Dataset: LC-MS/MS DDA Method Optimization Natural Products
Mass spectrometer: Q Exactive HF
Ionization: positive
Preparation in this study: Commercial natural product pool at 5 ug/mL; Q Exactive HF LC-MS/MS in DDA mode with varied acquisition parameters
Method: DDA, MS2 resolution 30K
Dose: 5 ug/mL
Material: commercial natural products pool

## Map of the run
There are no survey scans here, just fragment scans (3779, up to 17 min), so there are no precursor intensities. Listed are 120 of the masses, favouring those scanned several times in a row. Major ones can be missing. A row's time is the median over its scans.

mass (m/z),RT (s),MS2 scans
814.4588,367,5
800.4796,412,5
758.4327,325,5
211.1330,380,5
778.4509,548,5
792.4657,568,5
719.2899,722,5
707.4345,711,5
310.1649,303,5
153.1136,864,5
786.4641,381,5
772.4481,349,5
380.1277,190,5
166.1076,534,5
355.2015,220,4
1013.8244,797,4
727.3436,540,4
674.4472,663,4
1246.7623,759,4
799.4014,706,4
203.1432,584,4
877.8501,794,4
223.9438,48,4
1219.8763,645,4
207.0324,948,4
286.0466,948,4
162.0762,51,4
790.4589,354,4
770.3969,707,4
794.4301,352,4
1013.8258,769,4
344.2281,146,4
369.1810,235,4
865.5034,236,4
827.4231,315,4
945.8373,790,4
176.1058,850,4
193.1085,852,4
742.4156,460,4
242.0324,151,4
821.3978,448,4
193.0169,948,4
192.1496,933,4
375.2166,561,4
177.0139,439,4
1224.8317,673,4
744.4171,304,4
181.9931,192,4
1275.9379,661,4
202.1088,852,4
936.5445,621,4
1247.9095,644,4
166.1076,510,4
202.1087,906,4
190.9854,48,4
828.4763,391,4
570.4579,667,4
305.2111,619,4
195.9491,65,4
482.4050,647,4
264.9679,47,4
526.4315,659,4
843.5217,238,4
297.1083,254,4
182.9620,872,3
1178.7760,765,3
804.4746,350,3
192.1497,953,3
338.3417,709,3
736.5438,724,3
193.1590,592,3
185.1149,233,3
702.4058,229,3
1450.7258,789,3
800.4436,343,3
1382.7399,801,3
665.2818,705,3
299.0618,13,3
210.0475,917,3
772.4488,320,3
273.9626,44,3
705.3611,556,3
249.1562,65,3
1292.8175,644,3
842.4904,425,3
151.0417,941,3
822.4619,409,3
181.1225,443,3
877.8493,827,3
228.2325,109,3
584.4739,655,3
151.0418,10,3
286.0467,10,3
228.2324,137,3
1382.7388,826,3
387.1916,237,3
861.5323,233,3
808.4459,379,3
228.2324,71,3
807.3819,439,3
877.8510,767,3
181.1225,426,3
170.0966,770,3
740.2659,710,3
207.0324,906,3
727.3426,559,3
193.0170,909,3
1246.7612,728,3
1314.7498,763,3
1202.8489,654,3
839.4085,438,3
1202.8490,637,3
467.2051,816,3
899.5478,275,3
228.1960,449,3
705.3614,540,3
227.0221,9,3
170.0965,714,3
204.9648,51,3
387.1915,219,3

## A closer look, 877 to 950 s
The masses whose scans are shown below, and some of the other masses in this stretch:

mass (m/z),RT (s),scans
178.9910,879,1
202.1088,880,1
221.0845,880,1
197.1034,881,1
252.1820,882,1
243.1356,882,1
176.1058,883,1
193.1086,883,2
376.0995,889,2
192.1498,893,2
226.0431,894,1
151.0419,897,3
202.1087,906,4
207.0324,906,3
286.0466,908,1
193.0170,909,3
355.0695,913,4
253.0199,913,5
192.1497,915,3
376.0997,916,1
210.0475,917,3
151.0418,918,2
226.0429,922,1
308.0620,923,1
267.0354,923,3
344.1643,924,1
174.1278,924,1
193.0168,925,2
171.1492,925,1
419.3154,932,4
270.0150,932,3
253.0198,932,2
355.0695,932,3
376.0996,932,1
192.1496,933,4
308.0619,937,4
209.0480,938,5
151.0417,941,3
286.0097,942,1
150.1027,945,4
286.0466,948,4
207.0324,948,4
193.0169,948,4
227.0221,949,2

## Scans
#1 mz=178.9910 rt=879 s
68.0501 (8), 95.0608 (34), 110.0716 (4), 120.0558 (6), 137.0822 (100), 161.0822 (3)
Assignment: Unassigned.

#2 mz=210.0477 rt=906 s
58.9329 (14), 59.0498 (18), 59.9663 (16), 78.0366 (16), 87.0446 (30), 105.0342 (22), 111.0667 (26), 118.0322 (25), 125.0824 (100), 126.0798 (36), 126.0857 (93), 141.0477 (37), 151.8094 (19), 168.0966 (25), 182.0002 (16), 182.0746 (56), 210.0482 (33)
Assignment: Small ions: 87.0446 C4H7O2+, 59.0498 C3H7O+.

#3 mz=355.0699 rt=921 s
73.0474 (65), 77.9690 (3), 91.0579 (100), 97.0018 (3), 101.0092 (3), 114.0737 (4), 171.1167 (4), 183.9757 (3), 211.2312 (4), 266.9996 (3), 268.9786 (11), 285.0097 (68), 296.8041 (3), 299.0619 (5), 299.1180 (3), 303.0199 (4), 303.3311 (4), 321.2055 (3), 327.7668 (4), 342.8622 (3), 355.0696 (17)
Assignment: Likely siloxane background ion.

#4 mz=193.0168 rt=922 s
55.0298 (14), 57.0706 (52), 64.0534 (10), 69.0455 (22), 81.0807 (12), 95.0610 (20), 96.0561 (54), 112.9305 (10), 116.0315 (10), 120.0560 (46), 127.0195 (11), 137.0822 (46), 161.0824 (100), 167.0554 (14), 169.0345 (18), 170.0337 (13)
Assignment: Unassigned.

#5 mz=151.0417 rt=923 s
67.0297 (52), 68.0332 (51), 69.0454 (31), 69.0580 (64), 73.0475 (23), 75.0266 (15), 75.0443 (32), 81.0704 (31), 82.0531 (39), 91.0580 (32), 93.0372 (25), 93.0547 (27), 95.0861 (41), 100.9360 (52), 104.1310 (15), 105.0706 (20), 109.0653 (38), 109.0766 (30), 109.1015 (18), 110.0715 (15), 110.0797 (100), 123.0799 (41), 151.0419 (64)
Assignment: Small ions: 93.0547 C3H9O3+, 75.0443 C3H7O2+.

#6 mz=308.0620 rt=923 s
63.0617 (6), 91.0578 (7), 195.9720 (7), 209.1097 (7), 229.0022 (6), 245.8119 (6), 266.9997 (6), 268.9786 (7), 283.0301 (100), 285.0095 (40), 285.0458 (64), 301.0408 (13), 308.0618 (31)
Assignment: Likely metal adduct ion.

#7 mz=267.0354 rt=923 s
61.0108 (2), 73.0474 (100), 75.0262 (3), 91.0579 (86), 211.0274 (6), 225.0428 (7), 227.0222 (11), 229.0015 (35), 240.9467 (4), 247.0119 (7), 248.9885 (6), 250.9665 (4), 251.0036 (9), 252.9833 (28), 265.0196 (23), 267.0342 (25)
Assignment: Likely metal adduct ion. A better scan would help confirm this.

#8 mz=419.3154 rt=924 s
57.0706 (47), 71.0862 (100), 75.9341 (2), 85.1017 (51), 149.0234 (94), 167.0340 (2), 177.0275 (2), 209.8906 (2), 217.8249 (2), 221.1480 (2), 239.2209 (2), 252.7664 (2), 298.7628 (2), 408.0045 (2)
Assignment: Likely formula C26H42O4 ([M+H]+, ion C26H43O4+).
Peak assignments: m/z 57.0706 C4H9+ | m/z 71.0862 C5H11+ | m/z 85.1017 C6H13+ | m/z 149.0234 C8H5O3+

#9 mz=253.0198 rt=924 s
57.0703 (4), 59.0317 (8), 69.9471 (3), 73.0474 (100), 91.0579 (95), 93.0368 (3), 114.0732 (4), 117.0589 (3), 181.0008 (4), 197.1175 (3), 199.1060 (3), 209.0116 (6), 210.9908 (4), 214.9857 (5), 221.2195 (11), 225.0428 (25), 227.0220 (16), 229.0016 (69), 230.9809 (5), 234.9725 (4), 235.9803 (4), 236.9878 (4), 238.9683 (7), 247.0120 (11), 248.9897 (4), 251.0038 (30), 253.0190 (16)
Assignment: Likely iron adduct ion: FeC7H17O4S+.

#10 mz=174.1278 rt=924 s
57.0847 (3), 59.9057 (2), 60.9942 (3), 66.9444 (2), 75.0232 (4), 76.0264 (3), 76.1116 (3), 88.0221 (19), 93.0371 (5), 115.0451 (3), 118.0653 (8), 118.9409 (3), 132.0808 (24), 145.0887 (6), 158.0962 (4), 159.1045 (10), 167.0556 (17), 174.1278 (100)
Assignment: Tentatively 2,2,4-Trimethyl-1,2-dihydroquinoline, CC1=CC(C)(C)Nc2ccccc21 (C12H15N, [M+H]+).

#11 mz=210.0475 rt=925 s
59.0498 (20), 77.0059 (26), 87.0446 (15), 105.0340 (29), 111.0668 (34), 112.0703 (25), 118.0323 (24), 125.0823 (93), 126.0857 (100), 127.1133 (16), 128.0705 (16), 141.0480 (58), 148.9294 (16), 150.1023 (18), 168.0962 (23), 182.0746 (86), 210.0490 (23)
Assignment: Neutral losses: H3PO4 to 112.0703. Small ions: 87.0446 C4H7O2+, 59.0498 C3H7O+.

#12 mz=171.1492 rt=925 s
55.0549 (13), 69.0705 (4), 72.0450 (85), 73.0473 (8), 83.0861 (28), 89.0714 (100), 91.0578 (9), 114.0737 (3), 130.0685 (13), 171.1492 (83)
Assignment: Likely formula C9H18N2O ([M+H]+, ion C9H19N2O+).
Ranked candidates for C9H18N2O [M+H]+: 0.15 3-Cyclohexyl-1,1-dimethylurea, CN(C)C(=O)NC1CCCCC1 | 0.85 not listed
Peak assignments: m/z 55.0549 C4H7+ | m/z 72.0450 C3H6NO+ | m/z 83.0861 C6H11+ | m/z 89.0714 C3H9N2O+ | m/z 171.1492 C9H19N2O+ precursor

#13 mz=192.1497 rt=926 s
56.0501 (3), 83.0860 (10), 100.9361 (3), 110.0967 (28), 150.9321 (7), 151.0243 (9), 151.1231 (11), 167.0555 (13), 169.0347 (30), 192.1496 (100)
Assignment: Tentative composition C11H18N3+.

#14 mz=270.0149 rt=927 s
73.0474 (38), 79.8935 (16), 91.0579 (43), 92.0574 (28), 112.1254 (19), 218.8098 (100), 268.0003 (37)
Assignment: Likely siloxane background ion. A better scan would help confirm this.

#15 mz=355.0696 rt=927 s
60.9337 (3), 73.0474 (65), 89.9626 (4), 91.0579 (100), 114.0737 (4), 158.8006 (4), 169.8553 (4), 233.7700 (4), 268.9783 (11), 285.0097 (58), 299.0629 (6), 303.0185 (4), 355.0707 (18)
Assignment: Likely siloxane background ion.

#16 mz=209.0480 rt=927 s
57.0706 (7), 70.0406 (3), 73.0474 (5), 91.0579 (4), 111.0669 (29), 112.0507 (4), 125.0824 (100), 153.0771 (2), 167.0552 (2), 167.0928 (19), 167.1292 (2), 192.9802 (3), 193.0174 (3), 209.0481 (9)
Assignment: Small ions: 111.0669 C4H7N4+.

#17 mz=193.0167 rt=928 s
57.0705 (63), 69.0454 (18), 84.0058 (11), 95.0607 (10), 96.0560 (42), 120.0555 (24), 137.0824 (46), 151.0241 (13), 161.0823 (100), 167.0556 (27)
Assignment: Unknown.

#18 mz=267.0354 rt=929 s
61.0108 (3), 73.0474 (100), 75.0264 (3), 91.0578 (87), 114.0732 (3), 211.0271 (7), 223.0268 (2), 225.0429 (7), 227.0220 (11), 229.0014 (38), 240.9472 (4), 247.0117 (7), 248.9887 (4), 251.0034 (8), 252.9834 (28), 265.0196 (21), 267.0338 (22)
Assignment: Likely inorganic or metal-containing ion. A better scan would help confirm this.

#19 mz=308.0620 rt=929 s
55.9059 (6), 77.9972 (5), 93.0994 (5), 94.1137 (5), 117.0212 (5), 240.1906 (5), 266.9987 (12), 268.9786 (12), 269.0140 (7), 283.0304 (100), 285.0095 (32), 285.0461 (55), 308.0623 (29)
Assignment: Likely metal adduct ion.

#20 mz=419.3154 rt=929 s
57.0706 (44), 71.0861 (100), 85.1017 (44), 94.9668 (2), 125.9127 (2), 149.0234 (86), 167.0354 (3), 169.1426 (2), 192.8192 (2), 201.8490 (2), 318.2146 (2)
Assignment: Likely formula C26H42O4 ([M+H]+, ion C26H43O4+). Class: Benzene and substituted derivatives.
Peak assignments: m/z 57.0706 C4H9+ | m/z 71.0861 C5H11+ | m/z 85.1017 C6H13+ | m/z 149.0234 C8H5O3+

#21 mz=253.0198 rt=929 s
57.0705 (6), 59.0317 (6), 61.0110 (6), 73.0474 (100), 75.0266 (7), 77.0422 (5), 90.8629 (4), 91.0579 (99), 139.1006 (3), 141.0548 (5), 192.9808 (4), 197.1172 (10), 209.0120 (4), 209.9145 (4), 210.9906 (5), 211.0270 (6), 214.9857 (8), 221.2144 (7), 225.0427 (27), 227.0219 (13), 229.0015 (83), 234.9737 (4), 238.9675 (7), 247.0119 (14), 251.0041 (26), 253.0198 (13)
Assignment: Likely iron adduct ion: FeC7H17O4S+.

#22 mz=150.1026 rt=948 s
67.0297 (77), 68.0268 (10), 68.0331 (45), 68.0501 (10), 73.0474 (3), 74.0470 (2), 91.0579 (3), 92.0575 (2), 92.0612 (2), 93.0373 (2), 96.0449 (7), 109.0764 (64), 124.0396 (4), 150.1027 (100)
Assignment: Composition C8H12N3+; not identified further. A better scan would help confirm this.
Peak assignments: m/z 67.0297 C3H3N2+ | m/z 68.0501 C4H6N+ | m/z 109.0764 C6H9N2+ | m/z 150.1027 C8H12N3+ precursor

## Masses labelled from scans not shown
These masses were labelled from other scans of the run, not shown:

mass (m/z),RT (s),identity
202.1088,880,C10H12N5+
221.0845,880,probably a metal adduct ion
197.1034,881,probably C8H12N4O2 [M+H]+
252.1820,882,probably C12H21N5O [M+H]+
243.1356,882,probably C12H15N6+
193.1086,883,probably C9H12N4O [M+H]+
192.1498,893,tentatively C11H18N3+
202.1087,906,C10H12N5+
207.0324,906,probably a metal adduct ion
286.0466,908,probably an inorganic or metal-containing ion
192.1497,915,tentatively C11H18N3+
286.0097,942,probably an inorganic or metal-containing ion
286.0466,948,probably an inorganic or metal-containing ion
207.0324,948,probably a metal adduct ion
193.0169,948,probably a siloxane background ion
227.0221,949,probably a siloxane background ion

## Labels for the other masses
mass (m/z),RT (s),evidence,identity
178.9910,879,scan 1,unknown
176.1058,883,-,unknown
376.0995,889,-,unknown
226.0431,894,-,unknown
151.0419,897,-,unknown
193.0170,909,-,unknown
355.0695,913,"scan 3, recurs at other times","probably a siloxane background ion (perhaps background, or a peak's tail)"
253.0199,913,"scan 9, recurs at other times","probably an iron adduct ion (perhaps background, or a peak's tail)"
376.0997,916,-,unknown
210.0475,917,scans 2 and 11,unknown
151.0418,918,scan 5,unknown
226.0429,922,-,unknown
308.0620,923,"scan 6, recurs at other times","probably a metal adduct ion (perhaps background, or a peak's tail)"
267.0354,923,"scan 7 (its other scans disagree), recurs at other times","probably a metal adduct ion (perhaps background, or a peak's tail)"
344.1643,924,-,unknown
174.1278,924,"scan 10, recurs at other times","tentatively 2,2,4-Trimethyl-1,2-dihydroquinoline, C12H15N [M+H]+, usually a lab contaminant (perhaps background, or a peak's tail)"
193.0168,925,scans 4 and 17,unknown
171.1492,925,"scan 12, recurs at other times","probably C9H18N2O [M+H]+ (perhaps background, or a peak's tail)"
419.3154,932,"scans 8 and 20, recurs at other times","probably C26H42O4 [M+H]+ (perhaps background, or a peak's tail)"
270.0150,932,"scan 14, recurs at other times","probably a siloxane background ion (perhaps background, or a peak's tail)"
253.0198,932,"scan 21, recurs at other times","probably an iron adduct ion (perhaps background, or a peak's tail)"
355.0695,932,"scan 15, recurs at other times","probably a siloxane background ion (perhaps background, or a peak's tail)"
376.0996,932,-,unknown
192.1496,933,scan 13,tentatively C11H18N3+
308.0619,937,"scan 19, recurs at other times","probably a metal adduct ion (perhaps background, or a peak's tail)"
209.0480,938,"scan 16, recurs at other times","unknown (perhaps background, or a peak's tail)"
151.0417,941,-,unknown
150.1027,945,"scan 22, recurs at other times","probably C8H12N3+ (perhaps background, or a peak's tail)"